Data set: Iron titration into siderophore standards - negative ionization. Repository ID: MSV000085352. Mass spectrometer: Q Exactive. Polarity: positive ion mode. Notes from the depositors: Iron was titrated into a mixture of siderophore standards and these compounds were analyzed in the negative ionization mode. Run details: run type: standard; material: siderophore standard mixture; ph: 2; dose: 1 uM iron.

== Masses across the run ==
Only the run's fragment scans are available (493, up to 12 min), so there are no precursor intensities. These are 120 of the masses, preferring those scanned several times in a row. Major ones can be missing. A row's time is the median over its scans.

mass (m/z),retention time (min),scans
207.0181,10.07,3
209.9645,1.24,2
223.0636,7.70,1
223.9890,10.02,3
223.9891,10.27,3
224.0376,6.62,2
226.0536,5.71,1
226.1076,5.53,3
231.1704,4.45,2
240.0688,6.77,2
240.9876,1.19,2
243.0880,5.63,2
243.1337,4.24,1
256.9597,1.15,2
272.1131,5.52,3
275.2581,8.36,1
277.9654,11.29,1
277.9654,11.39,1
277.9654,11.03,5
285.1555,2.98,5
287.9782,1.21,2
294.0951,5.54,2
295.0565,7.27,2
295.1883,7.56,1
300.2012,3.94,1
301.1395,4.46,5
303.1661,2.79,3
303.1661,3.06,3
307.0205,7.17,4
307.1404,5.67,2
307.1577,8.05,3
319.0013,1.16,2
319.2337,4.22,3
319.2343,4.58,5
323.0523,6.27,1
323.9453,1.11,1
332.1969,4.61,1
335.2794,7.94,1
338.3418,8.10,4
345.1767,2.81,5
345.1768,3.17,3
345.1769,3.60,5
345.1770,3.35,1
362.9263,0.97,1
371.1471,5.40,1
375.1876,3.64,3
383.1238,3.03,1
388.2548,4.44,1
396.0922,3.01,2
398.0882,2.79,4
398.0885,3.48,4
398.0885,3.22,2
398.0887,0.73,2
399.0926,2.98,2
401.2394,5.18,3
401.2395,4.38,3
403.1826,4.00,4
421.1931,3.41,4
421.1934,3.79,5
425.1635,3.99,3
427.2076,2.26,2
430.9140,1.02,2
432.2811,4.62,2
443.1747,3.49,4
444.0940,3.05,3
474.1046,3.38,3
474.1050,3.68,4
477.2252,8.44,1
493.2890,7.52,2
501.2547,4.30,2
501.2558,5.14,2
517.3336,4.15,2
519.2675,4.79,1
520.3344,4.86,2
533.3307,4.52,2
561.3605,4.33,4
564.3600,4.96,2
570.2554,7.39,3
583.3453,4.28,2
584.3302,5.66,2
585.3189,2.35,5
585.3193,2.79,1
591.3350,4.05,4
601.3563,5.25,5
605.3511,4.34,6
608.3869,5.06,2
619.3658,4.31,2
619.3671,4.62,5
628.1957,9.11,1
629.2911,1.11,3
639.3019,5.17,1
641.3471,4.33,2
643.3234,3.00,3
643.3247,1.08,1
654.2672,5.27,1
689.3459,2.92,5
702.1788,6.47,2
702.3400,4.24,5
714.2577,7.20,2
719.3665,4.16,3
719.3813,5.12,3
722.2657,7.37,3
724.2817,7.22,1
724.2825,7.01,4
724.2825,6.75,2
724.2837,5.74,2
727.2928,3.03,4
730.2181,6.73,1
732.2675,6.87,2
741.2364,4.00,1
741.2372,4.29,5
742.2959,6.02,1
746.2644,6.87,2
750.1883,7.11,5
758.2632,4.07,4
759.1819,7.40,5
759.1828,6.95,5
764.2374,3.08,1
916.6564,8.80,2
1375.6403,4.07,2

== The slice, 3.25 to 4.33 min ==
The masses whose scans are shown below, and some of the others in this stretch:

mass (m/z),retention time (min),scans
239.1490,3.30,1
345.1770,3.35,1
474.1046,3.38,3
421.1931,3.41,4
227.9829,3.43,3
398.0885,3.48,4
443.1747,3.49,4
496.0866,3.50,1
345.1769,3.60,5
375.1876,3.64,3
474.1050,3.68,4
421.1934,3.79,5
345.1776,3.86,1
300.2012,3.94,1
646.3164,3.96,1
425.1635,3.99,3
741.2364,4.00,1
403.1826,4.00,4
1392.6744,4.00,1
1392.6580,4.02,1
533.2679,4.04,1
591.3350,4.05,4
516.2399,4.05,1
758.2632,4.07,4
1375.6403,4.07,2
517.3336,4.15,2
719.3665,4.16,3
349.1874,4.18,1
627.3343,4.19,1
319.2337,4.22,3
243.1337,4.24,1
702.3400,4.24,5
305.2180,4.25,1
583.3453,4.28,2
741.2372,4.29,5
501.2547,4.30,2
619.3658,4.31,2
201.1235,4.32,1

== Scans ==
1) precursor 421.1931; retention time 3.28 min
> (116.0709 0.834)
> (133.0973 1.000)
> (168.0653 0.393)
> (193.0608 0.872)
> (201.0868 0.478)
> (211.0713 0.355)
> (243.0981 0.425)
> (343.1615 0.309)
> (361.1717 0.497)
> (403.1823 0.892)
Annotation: C16H28N4O9, seen as [M+H]+; assigned to Schizokinen, CC(=O)N(O)CCCNC(=O)CC(O)(CC(=O)NCCCN(O)C(C)=O)C(=O)O. Class: Fatty Acyls.
Structure candidates for C16H28N4O9 [M+H]+, most likely first:
- Schizokinen, CC(=O)N(O)CCCNC(=O)CC(O)(CC(=O)NCCCN(O)C(C)=O)C(=O)O 0.92
- something else 0.08
Peak formulas, by exact mass:
- 116.0709: C5H10NO2+ (piece *CCCN(O)C(C)=O)
- 133.0973: C5H13N2O2+ (piece *NCCCN(O)C(C)=O)
- 168.0653: C8H10NO3+
- 193.0608: C9H9N2O3+
- 201.0868: C8H13N2O4+
- 211.0713: C9H11N2O4+
- 243.0981: C10H15N2O5+
- 343.1615: C14H23N4O6+ (C2H6O3 lost)
- 361.1717: C14H25N4O7+ (C2H4O2 lost)
- 403.1823: C16H27N4O8+ (H2O lost)

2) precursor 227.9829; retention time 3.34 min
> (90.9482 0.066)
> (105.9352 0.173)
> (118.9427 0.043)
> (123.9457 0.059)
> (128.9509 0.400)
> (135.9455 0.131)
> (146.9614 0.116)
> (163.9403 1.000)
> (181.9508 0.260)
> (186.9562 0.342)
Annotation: Likely inorganic or metal-containing ion.

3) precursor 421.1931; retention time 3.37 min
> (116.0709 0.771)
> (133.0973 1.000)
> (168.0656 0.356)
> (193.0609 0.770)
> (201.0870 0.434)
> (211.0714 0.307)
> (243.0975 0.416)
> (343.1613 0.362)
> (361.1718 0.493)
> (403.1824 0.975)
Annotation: [M+H]+, C16H28N4O9, CC(=O)N(O)CCCNC(=O)CC(O)(CC(=O)NCCCN(O)C(C)=O)C(=O)O, Schizokinen [level 2].
Peak formulas, by exact mass:
- 116.0709: C5H10NO2+ (piece *CCCN(O)C(C)=O)
- 133.0973: C5H13N2O2+ (piece *NCCCN(O)C(C)=O)
- 168.0656: C8H10NO3+
- 193.0609: C9H9N2O3+
- 201.0870: C8H13N2O4+
- 211.0714: C9H11N2O4+
- 243.0975: C10H15N2O5+
- 343.1613: C14H23N4O6+ (C2H6O3 lost)
- 361.1718: C14H25N4O7+ (C2H4O2 lost)
- 403.1824: C16H27N4O8+ (H2O lost)

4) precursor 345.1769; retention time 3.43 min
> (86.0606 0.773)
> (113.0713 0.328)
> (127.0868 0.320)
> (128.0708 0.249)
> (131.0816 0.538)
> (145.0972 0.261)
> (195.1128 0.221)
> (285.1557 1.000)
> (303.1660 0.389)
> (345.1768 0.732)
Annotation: C14H24N4O6, seen as [M+H]+; assigned to Rhodotorulic acid, CC(=O)N(O)CCCC1N=C(O)C(CCCN(O)C(C)=O)N=C1O. Class: Carboxylic acids and derivatives.
Structure candidates for C14H24N4O6 [M+H]+, most likely first:
- Rhodotorulic acid, CC(=O)N(O)CCCC1N=C(O)C(CCCN(O)C(C)=O)N=C1O 0.97
- something else 0.03
Peak formulas, by exact mass:
- 86.0606: C4H8NO+
- 113.0713: C5H9N2O+
- 127.0868: C6H11N2O+
- 128.0708: C6H10NO2+
- 131.0816: C5H11N2O2+
- 145.0972: C6H13N2O2+
- 195.1128: C10H15N2O2+
- 285.1557: C12H21N4O4+ (C2H4O2 lost)
- 303.1660: C12H23N4O5+ (C2H2O lost)
- 345.1768: C14H25N4O6+ precursor

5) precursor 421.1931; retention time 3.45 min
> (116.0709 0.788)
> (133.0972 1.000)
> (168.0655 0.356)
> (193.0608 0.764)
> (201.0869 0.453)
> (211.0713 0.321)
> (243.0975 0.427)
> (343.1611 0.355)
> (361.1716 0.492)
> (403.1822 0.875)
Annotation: [M+H]+ of Schizokinen (C16H28N4O9); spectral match. CC(=O)N(O)CCCNC(=O)CC(O)(CC(=O)NCCCN(O)C(C)=O)C(=O)O. Belongs to Lipids and lipid-like molecules > Fatty Acyls.
Peak formulas, by exact mass:
- 116.0709: C5H10NO2+ (piece *CCCN(O)C(C)=O)
- 133.0972: C5H13N2O2+ (piece *NCCCN(O)C(C)=O)
- 168.0655: C8H10NO3+
- 193.0608: C9H9N2O3+
- 201.0869: C8H13N2O4+
- 211.0713: C9H11N2O4+
- 243.0975: C10H15N2O5+
- 343.1611: C14H23N4O6+ (C2H6O3 lost)
- 361.1716: C14H25N4O7+ (C2H4O2 lost)
- 403.1822: C16H27N4O8+ (H2O lost)

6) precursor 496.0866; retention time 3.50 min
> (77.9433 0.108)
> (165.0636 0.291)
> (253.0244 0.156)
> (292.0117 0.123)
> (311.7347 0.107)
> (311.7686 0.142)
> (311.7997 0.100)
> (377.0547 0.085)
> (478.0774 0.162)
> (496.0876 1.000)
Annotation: Precursor loses H2O to 478.0774. No formula scored well. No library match.

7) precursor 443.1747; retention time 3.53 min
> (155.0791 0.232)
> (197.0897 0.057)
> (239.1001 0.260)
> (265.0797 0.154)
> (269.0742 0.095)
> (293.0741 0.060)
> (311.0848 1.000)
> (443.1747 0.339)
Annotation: This mass peaks at the same time as that of scan 1, and together they fit one molecule, C16H28N4O9, as [M+H]+ there and [M+Na]+ here. [M+Na]+ of C16H28N4O9, probably Schizokinen, CC(=O)N(O)CCCNC(=O)CC(O)(CC(=O)NCCCN(O)C(C)=O)C(=O)O. Class: Fatty Acyls.
Structure candidates for C16H28N4O9 [M+Na]+, most likely first:
- Schizokinen, CC(=O)N(O)CCCNC(=O)CC(O)(CC(=O)NCCCN(O)C(C)=O)C(=O)O 0.72
- CC(CCN(O)C=O)NC(=O)CC(O)(CC(=O)NC(C)CCN(O)C=O)C(=O)O 0.06
- something else 0.22
Peak formulas, by exact mass:
- 155.0791: C5H12N2NaO2+
- 197.0897: C7H14N2NaO3+
- 239.1001: C9H16N2NaO4+
- 265.0797: C10H14N2NaO5+
- 269.0742: C9H14N2NaO6+
- 293.0741: C11H14N2NaO6+
- 311.0848: C11H16N2NaO7+
- 443.1747: C16H28N4NaO9+ precursor

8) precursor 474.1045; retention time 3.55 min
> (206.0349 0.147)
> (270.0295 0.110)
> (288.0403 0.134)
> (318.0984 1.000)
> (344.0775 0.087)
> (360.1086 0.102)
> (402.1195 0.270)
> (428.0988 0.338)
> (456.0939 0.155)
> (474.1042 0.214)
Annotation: Likely metal adduct ion.

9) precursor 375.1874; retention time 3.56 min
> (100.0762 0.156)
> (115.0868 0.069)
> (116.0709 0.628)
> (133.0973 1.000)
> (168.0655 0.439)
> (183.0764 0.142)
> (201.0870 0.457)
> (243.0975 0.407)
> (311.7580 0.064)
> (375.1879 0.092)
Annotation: C15H27N4O7+; most likely C15H26N4O7 as [M+H]+. No structure assigned.
Structure candidates for C15H26N4O7 [M+H]+, most likely first:
- CC(=O)N(O)CCCNC(=O)CC(=O)CC(=O)NCCCN(O)C(C)=O (in silico) 0.22
- something else 0.78
Peak formulas, by exact mass:
- 100.0762: C5H10NO+
- 115.0868: C5H11N2O+
- 116.0709: C5H10NO2+
- 133.0973: C5H13N2O2+
- 168.0655: C8H10NO3+
- 183.0764: C8H11N2O3+
- 201.0870: C8H13N2O4+
- 243.0975: C10H15N2O5+
- 375.1879: C15H27N4O7+ precursor

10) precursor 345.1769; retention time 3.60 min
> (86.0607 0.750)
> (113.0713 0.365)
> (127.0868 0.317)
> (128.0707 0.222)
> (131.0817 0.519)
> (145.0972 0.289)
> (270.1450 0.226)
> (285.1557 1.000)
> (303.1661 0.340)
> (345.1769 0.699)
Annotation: C14H24N4O6, seen as [M+H]+; assigned to Rhodotorulic acid, CC(=O)N(O)CCCC1N=C(O)C(CCCN(O)C(C)=O)N=C1O. Class: Carboxylic acids and derivatives.
Structure candidates for C14H24N4O6 [M+H]+, most likely first:
- Rhodotorulic acid, CC(=O)N(O)CCCC1N=C(O)C(CCCN(O)C(C)=O)N=C1O 0.97
- something else 0.03
Peak formulas, by exact mass:
- 86.0607: C4H8NO+
- 113.0713: C5H9N2O+
- 127.0868: C6H11N2O+
- 128.0707: C6H10NO2+
- 131.0817: C5H11N2O2+
- 145.0972: C6H13N2O2+
- 270.1450: C12H20N3O4+ (piece *CCCC1N=C(O)C(CCCN(O)C(C)=O)N=C1O)
- 285.1557: C12H21N4O4+ (C2H4O2 lost)
- 303.1661: C12H23N4O5+ (C2H2O lost)
- 345.1769: C14H25N4O6+ precursor

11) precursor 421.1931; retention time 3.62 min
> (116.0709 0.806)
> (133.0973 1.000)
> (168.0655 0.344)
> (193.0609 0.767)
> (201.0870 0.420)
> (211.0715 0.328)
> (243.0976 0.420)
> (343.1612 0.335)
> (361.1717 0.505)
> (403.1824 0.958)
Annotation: C16H28N4O9, seen as [M+H]+. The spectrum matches Schizokinen, C(C)(=O)N(O)CCCNC(=O)CC(O)(CC(=O)NCCCN(O)C(C)=O)C(=O)O (MSI level 2).
Peak formulas, by exact mass:
- 116.0709: C5H10NO2+ (piece *CCCN(O)C(C)=O)
- 133.0973: C5H13N2O2+ (piece *NCCCN(O)C(C)=O)
- 168.0655: C8H10NO3+
- 193.0609: C9H9N2O3+
- 201.0870: C8H13N2O4+
- 211.0715: C9H11N2O4+
- 243.0976: C10H15N2O5+
- 343.1612: C14H23N4O6+ (C2H6O3 lost)
- 361.1717: C14H25N4O7+ (C2H4O2 lost)
- 403.1824: C16H27N4O8+ (H2O lost)

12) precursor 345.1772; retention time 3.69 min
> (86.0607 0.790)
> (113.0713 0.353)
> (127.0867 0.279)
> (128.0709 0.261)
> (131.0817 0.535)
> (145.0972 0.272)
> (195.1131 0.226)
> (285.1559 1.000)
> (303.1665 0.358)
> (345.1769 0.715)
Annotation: C14H24N4O6, seen as [M+H]+; assigned to Rhodotorulic acid, CC(=O)N(O)CCCC1N=C(O)C(CCCN(O)C(C)=O)N=C1O. Class: Carboxylic acids and derivatives.
Structure candidates for C14H24N4O6 [M+H]+, most likely first:
- Rhodotorulic acid, CC(=O)N(O)CCCC1N=C(O)C(CCCN(O)C(C)=O)N=C1O 0.97
- something else 0.03
Peak formulas, by exact mass:
- 86.0607: C4H8NO+
- 113.0713: C5H9N2O+
- 127.0867: C6H11N2O+
- 128.0709: C6H10NO2+
- 131.0817: C5H11N2O2+
- 145.0972: C6H13N2O2+
- 195.1131: C10H15N2O2+
- 285.1559: C12H21N4O4+ (C2H4O2 lost)
- 303.1665: C12H23N4O5+ (C2H2O lost)
- 345.1769: C14H25N4O6+ precursor

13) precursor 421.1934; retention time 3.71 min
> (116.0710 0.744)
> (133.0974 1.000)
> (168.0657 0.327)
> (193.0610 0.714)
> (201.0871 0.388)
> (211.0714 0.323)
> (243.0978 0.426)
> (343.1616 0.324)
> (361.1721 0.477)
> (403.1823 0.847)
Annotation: Level 2: Schizokinen | C16H28N4O9 | [M+H]+ | CC(=O)N(O)CCCNC(=O)CC(O)(CC(=O)NCCCN(O)C(C)=O)C(=O)O Isomers are not excluded.
Peak formulas, by exact mass:
- 116.0710: C5H10NO2+ (piece *CCCN(O)C(C)=O)
- 133.0974: C5H13N2O2+ (piece *NCCCN(O)C(C)=O)
- 168.0657: C8H10NO3+
- 193.0610: C9H9N2O3+
- 201.0871: C8H13N2O4+
- 211.0714: C9H11N2O4+
- 243.0978: C10H15N2O5+
- 343.1616: C14H23N4O6+ (C2H6O3 lost)
- 361.1721: C14H25N4O7+ (C2H4O2 lost)
- 403.1823: C16H27N4O8+ (H2O lost)

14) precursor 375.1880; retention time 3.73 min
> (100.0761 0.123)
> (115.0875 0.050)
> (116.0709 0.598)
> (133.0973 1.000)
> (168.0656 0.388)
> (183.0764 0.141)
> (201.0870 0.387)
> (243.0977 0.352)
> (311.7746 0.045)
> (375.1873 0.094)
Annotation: C15H27N4O7+; most likely C15H26N4O7 as [M+H]+. No structure assigned.
Structure candidates for C15H26N4O7 [M+H]+, most likely first:
- CC(=O)N(O)CCCNC(=O)CC(=O)CC(=O)NCCCN(O)C(C)=O (in silico) 0.22
- something else 0.78
Peak formulas, by exact mass:
- 100.0761: C5H10NO+
- 115.0875: C5H11N2O+
- 116.0709: C5H10NO2+
- 133.0973: C5H13N2O2+
- 168.0656: C8H10NO3+
- 183.0764: C8H11N2O3+
- 201.0870: C8H13N2O4+
- 243.0977: C10H15N2O5+
- 375.1873: C15H27N4O7+ precursor

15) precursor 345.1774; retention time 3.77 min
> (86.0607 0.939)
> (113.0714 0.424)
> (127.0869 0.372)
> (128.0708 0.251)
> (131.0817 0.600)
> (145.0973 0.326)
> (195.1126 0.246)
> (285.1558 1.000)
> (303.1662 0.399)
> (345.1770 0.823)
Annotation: C14H24N4O6, seen as [M+H]+; assigned to Rhodotorulic acid, CC(=O)N(O)CCCC1N=C(O)C(CCCN(O)C(C)=O)N=C1O. Class: Carboxylic acids and derivatives.
Structure candidates for C14H24N4O6 [M+H]+, most likely first:
- Rhodotorulic acid, CC(=O)N(O)CCCC1N=C(O)C(CCCN(O)C(C)=O)N=C1O 0.96
- something else 0.04
Peak formulas, by exact mass:
- 86.0607: C4H8NO+
- 113.0714: C5H9N2O+
- 127.0869: C6H11N2O+
- 128.0708: C6H10NO2+
- 131.0817: C5H11N2O2+
- 145.0973: C6H13N2O2+
- 195.1126: C10H15N2O2+
- 285.1558: C12H21N4O4+ (C2H4O2 lost)
- 303.1662: C12H23N4O5+ (C2H2O lost)
- 345.1770: C14H25N4O6+ precursor

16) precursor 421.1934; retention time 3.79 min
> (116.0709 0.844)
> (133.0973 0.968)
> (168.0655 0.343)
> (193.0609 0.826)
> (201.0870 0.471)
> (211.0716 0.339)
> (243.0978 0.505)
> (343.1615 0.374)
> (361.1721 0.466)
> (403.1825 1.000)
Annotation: C16H28N4O9, [M+H]+: Schizokinen or an isomer (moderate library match). CC(=O)N(O)CCCNC(=O)CC(O)(CC(=O)NCCCN(O)C(C)=O)C(=O)O.
Peak formulas, by exact mass:
- 116.0709: C5H10NO2+
- 133.0973: C5H13N2O2+
- 168.0655: C8H10NO3+
- 193.0609: C9H9N2O3+
- 201.0870: C8H13N2O4+
- 211.0716: C9H11N2O4+
- 243.0978: C10H15N2O5+
- 343.1615: C14H23N4O6+ (C2H6O3 lost)
- 361.1721: C14H25N4O7+ (C2H4O2 lost)
- 403.1825: C16H27N4O8+ (H2O lost)

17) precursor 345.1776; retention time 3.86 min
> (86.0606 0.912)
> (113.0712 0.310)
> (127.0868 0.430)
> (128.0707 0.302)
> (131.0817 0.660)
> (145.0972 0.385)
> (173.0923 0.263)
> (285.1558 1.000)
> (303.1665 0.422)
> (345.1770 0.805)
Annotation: C14H24N4O6, seen as [M+H]+; assigned to Rhodotorulic acid, CC(=O)N(O)CCCC1N=C(O)C(CCCN(O)C(C)=O)N=C1O. Class: Carboxylic acids and derivatives.
Structure candidates for C14H24N4O6 [M+H]+, most likely first:
- Rhodotorulic acid, CC(=O)N(O)CCCC1N=C(O)C(CCCN(O)C(C)=O)N=C1O 0.95
- something else 0.05
Peak formulas, by exact mass:
- 86.0606: C4H8NO+
- 113.0712: C5H9N2O+
- 127.0868: C6H11N2O+
- 128.0707: C6H10NO2+
- 131.0817: C5H11N2O2+
- 145.0972: C6H13N2O2+
- 173.0923: C7H13N2O3+
- 285.1558: C12H21N4O4+ (C2H4O2 lost)
- 303.1665: C12H23N4O5+ (C2H2O lost)
- 345.1770: C14H25N4O6+ precursor

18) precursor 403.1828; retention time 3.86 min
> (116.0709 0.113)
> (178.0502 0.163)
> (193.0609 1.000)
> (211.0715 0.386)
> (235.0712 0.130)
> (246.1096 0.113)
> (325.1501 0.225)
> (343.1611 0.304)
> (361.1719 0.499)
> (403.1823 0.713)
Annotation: C16H27N4O8+; most likely C16H26N4O8 as [M+H]+. No structure assigned.
Structure candidates, most likely first:
- CC(=O)N(O)CCCNC(=O)CC1(O)CC(=O)N(CCCN(O)C(C)=O)C1=O as [M+H]+ 0.50
- Schizokinen, CC(=O)N(O)CCCNC(=O)CC(O)(CC(=O)NCCCN(O)C(C)=O)C(=O)O as [M+H-H2O]+ 0.25
- something else 0.25
Peak formulas, by exact mass:
- 116.0709: C5H10NO2+
- 178.0502: C9H8NO3+
- 193.0609: C9H9N2O3+
- 211.0715: C9H11N2O4+
- 325.1501: C14H21N4O5+ (C2H6O3 lost)
- 343.1611: C14H23N4O6+ (C2H4O2 lost)
- 361.1719: C14H25N4O7+ (C2H2O lost)
- 403.1823: C16H27N4O8+ precursor

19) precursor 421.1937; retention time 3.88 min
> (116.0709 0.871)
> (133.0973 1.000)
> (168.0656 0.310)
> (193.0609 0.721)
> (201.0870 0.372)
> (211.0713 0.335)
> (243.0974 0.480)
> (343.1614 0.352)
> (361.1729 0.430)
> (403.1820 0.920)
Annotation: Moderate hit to Schizokinen, CC(=O)N(O)CCCNC(=O)CC(O)(CC(=O)NCCCN(O)C(C)=O)C(=O)O; C16H28N4O9 as [M+H]+. The formula is firmer than the structure. Compound class: Lipids and lipid-like molecules / Fatty Acyls.
Peak formulas, by exact mass:
- 116.0709: C5H10NO2+
- 133.0973: C5H13N2O2+
- 168.0656: C8H10NO3+
- 193.0609: C9H9N2O3+
- 201.0870: C8H13N2O4+
- 211.0713: C9H11N2O4+
- 243.0974: C10H15N2O5+
- 343.1614: C14H23N4O6+ (C2H6O3 lost)
- 361.1729: C14H25N4O7+ (C2H4O2 lost)
- 403.1820: C16H27N4O8+ (H2O lost)

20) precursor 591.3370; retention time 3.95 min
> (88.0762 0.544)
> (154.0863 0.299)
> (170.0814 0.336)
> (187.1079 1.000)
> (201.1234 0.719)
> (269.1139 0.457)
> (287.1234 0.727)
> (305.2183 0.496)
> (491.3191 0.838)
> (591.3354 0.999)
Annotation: C25H47N6O10+; most likely C25H46N6O10 as [M+H]+. No structure assigned. Class: Fatty Acyls.
Structure candidates for C25H46N6O10 [M+H]+, most likely first:
- NCCCCN(O)C(=O)CCC(O)=NCCCCCN(O)C(=O)CCC(O)=NCCCCN(O)C(=O)CCC(=O)O (in silico) 0.17
- something else 0.83
Peak formulas, by exact mass:
- 88.0762: C4H10NO+
- 154.0863: C8H12NO2+
- 170.0814: C8H12NO3+
- 187.1079: C8H15N2O3+
- 201.1234: C9H17N2O3+
- 287.1234: C12H19N2O6+
- 305.2183: C13H29N4O4+
- 491.3191: C21H43N6O7+
- 591.3354: C25H47N6O10+ precursor

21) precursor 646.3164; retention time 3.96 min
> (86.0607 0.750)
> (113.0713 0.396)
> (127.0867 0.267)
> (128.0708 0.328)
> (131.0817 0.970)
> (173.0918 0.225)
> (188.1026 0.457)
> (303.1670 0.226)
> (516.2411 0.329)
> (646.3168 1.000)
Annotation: Ion formula probably C25H44N9O11+.
Peak formulas, by exact mass:
- 86.0607: C4H8NO+
- 113.0713: C5H9N2O+
- 127.0867: C6H11N2O+
- 128.0708: C6H10NO2+
- 131.0817: C5H11N2O2+
- 173.0918: C7H13N2O3+
- 188.1026: C7H14N3O3+
- 516.2411: C20H34N7O9+
- 646.3168: C25H44N9O11+ precursor

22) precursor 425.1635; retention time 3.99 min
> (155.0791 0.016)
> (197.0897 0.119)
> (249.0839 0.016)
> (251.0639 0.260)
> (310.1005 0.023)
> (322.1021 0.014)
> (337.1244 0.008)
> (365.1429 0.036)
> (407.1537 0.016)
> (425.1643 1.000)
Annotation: Comes out with scan 18, and the two masses fit one molecule, C16H26N4O8, as [M+H]+ there and [M+Na]+ here. [M+Na]+ of C16H26N4O8, probably CC(=O)N(O)CCCNC(=O)CC1(O)CC(=O)N(CCCN(O)C(C)=O)C1=O. Class: Carboxylic acids and derivatives.
Structure candidates for C16H26N4O8 [M+Na]+, most likely first:
- CC(=O)N(O)CCCNC(=O)CC1(O)CC(=O)N(CCCN(O)C(C)=O)C1=O 0.77
- something else 0.23
Peak formulas, by exact mass:
- 155.0791: C5H12N2NaO2+
- 197.0897: C7H14N2NaO3+
- 251.0639: C9H12N2NaO5+
- 310.1005: C11H17N3NaO6+
- 322.1021: C12H17N3NaO6+
- 365.1429: C14H22N4NaO6+ (C2H4O2 lost)
- 407.1537: C16H24N4NaO7+ (H2O lost)
- 425.1643: C16H26N4NaO8+ precursor

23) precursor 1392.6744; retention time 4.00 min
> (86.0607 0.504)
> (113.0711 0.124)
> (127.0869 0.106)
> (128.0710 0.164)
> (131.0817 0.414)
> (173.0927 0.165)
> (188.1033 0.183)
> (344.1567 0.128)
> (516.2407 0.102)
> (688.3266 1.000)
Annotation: Low-mass fragments fit 173.0927 C7H13N2O3+, 131.0817 C5H11N2O2+, 128.0710 C6H10NO2+, 127.0869 C6H11N2O+, 113.0711 C5H9N2O+. No formula scored well. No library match.

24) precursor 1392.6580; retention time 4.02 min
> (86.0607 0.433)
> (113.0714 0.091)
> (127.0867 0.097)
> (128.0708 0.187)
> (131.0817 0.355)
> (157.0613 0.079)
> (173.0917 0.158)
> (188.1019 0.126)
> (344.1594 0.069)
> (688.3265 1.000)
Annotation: Low-mass fragments fit 173.0917 C7H13N2O3+, 157.0613 C6H9N2O3+, 131.0817 C5H11N2O2+, 128.0708 C6H10NO2+, 127.0867 C6H11N2O+, 113.0714 C5H9N2O+. No formula scored well. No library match.

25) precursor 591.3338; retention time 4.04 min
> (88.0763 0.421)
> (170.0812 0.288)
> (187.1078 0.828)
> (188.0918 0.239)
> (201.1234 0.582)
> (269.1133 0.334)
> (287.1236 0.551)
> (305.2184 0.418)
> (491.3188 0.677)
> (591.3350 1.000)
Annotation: Ion formula C25H47N6O10+; adduct and structure open. Class: Fatty Acyls.
Peak formulas, by exact mass:
- 88.0763: C4H10NO+
- 170.0812: C8H12NO3+
- 187.1078: C8H15N2O3+
- 188.0918: C8H14NO4+
- 201.1234: C9H17N2O3+
- 269.1133: C12H17N2O5+
- 287.1236: C12H19N2O6+
- 305.2184: C13H29N4O4+
- 491.3188: C21H43N6O7+
- 591.3350: C25H47N6O10+ precursor

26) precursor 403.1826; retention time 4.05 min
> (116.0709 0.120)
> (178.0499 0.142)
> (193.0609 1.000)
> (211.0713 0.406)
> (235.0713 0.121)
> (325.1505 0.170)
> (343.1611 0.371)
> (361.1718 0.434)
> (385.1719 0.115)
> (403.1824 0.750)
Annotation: Appears at about the same time as scan 22, and together they fit one molecule, C16H26N4O8, as [M+Na]+ there and [M+H]+ here. That would make the ion C16H27N4O8+.
Structure candidates, most likely first:
- CC(=O)N(O)CCCNC(=O)CC1(O)CC(=O)N(CCCN(O)C(C)=O)C1=O as [M+H]+ 0.50
- Schizokinen, CC(=O)N(O)CCCNC(=O)CC(O)(CC(=O)NCCCN(O)C(C)=O)C(=O)O as [M+H-H2O]+ 0.25
- something else 0.25
Peak formulas, by exact mass:
- 116.0709: C5H10NO2+
- 178.0499: C9H8NO3+
- 193.0609: C9H9N2O3+
- 211.0713: C9H11N2O4+
- 325.1505: C14H21N4O5+ (C2H6O3 lost)
- 343.1611: C14H23N4O6+ (C2H4O2 lost)
- 361.1718: C14H25N4O7+ (C2H2O lost)
- 385.1719: C16H25N4O7+ (H2O lost)
- 403.1824: C16H27N4O8+ precursor

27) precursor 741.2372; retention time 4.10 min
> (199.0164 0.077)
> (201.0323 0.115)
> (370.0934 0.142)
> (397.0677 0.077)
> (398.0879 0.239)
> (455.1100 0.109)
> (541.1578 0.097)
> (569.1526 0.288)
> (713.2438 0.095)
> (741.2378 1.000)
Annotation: Precursor ion composition C40H31F2N8O5+; no structure assigned.
Peak formulas, by exact mass:
- 199.0164: C4H5F2N2O5+
- 370.0934: C20H12N5O3+
- 398.0879: C21H12N5O4+
- 713.2438: C39H31F2N8O4+ (CO lost)
- 741.2378: C40H31F2N8O5+ precursor

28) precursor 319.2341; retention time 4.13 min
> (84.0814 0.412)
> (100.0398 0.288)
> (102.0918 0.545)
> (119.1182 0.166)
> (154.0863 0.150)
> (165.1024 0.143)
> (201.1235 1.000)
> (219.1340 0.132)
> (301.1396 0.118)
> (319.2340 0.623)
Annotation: C14H31N4O4+; most likely C14H30N4O4 as [M+H]+. No structure assigned.
Structure candidates for C14H30N4O4 [M+H]+, most likely first:
- NCCCCCN(O)C(=O)CCC(=O)NCCCCCNO (in silico) 0.17
- NCCCCCN(O)C(=O)CCC(=O)N(O)CCCCCN (in silico) 0.04
- something else 0.79
Peak formulas, by exact mass:
- 84.0814: C5H10N+
- 100.0398: C4H6NO2+
- 102.0918: C5H12NO+
- 119.1182: C5H15N2O+
- 154.0863: C8H12NO2+
- 165.1024: C9H13N2O+
- 201.1235: C9H17N2O3+
- 219.1340: C9H19N2O4+
- 319.2340: C14H31N4O4+ precursor

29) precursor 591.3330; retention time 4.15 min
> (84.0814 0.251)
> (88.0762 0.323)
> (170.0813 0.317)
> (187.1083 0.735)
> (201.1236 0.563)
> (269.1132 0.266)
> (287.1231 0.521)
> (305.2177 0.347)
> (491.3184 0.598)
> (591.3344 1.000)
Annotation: C25H47N6O10+; most likely C25H46N6O10 as [M+H]+. No structure assigned. Class: Fatty Acyls.
Structure candidates for C25H46N6O10 [M+H]+, most likely first:
- NCCCCN(O)C(=O)CCC(O)=NCCCCCN(O)C(=O)CCC(O)=NCCCCN(O)C(=O)CCC(=O)O (in silico) 0.17
- something else 0.83
Peak formulas, by exact mass:
- 84.0814: C5H10N+
- 88.0762: C4H10NO+
- 170.0813: C8H12NO3+
- 187.1083: C8H15N2O3+
- 201.1236: C9H17N2O3+
- 269.1132: C12H17N2O5+
- 287.1231: C12H19N2O6+
- 305.2177: C13H29N4O4+
- 491.3184: C21H43N6O7+
- 591.3344: C25H47N6O10+ precursor

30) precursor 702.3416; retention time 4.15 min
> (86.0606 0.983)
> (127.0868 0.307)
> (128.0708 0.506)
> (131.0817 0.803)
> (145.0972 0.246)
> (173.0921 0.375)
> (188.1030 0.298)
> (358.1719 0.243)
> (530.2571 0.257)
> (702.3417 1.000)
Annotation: C28H48N9O12+; most likely C28H47N9O12 as [M+H]+. No structure assigned.
Structure candidates for C28H47N9O12 [M+H]+, most likely first:
- CC(=O)N(O)CCCC1NC(=O)CNC(=O)CNC(=O)C(C)NC(=O)C(CCCN(O)C(C)=O)NC(=O)C(CCCN(O)C(C)=O)NC1=O (in silico) 0.15
- CC(=O)N(O)CCCC1N=C(O)CN=C(O)C(C)N=C(O)CN=C(O)C(CCCN(O)C(C)=O)N=C(O)C(CCCN(O)C(C)=O)N=C1O 0.05
- something else 0.80
Peak formulas, by exact mass:
- 86.0606: C4H8NO+
- 127.0868: C6H11N2O+
- 128.0708: C6H10NO2+
- 131.0817: C5H11N2O2+
- 145.0972: C6H13N2O2+
- 173.0921: C7H13N2O3+
- 188.1030: C7H14N3O3+
- 530.2571: C21H36N7O9+
- 702.3417: C28H48N9O12+ precursor

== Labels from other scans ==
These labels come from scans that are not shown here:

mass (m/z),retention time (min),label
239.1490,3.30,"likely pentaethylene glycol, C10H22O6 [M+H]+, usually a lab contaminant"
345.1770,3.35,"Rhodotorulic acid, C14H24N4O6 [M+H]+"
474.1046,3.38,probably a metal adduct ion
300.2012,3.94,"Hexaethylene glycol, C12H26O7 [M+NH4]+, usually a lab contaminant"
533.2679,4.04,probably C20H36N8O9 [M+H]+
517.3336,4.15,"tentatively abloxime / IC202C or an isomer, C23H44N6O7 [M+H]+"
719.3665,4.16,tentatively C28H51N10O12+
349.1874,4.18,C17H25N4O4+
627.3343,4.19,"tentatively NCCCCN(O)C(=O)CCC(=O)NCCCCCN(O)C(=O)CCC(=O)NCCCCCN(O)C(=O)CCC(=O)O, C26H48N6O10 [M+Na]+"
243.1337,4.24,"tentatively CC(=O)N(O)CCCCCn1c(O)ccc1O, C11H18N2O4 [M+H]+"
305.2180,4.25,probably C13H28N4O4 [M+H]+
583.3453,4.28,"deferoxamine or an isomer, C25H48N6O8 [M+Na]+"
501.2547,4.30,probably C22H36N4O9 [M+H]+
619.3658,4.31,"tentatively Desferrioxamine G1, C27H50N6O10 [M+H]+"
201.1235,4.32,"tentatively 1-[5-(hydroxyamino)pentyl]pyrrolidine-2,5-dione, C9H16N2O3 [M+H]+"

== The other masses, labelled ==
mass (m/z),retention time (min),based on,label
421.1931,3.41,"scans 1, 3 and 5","Schizokinen, C16H28N4O9 [M+H]+"
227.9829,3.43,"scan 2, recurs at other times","probably an inorganic or metal-containing ion (perhaps background, or a peak's tail)"
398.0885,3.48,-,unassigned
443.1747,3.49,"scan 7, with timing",probably [M+Na]+ of the molecule that gives 421.1931 (Schizokinen)
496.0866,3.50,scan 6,unassigned
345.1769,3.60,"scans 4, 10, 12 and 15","Rhodotorulic acid, C14H24N4O6 [M+H]+"
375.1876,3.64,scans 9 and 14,probably C15H26N4O7 [M+H]+
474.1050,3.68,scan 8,probably a metal adduct ion
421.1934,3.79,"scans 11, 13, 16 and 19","putatively Schizokinen, C16H28N4O9 [M+H]+"
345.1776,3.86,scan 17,"Rhodotorulic acid, C14H24N4O6 [M+H]+"
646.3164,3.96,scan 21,tentatively C25H44N9O11+
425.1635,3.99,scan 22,"likely CC(=O)N(O)CCCNC(=O)CC1(O)CC(=O)N(CCCN(O)C(C)=O)C1=O, C16H26N4O8 [M+Na]+"
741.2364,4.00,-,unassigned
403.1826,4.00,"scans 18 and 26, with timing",probably [M+H]+ of the molecule that gives 425.1635 (C16H26N4O8)
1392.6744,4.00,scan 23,unassigned
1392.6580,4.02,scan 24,unassigned
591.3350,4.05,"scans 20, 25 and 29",probably C25H46N6O10 [M+H]+
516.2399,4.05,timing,probably [M+H-NH3]+ of the molecule that gives 533.2679 (C20H36N8O9)
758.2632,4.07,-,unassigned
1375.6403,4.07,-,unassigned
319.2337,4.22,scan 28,probably C14H30N4O4 [M+H]+
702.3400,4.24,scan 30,probably C28H47N9O12 [M+H]+
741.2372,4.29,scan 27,C40H31F2N8O5+

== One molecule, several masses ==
- At 3.41 min, 2 masses probably come from one molecule, Schizokinen (C16H28N4O9): 421.1931 [M+H]+ and 443.1747 [M+Na]+.
- At 3.99 min, 2 masses probably come from one molecule, likely CC(=O)N(O)CCCNC(=O)CC1(O)CC(=O)N(CCCN(O)C(C)=O)C1=O (C16H26N4O8): 425.1635 [M+Na]+ and 403.1826 [M+H]+.
- At 4.04 min, 2 masses probably come from one molecule, C20H36N8O9: 533.2679 [M+H]+ and 516.2399 [M+H-NH3]+.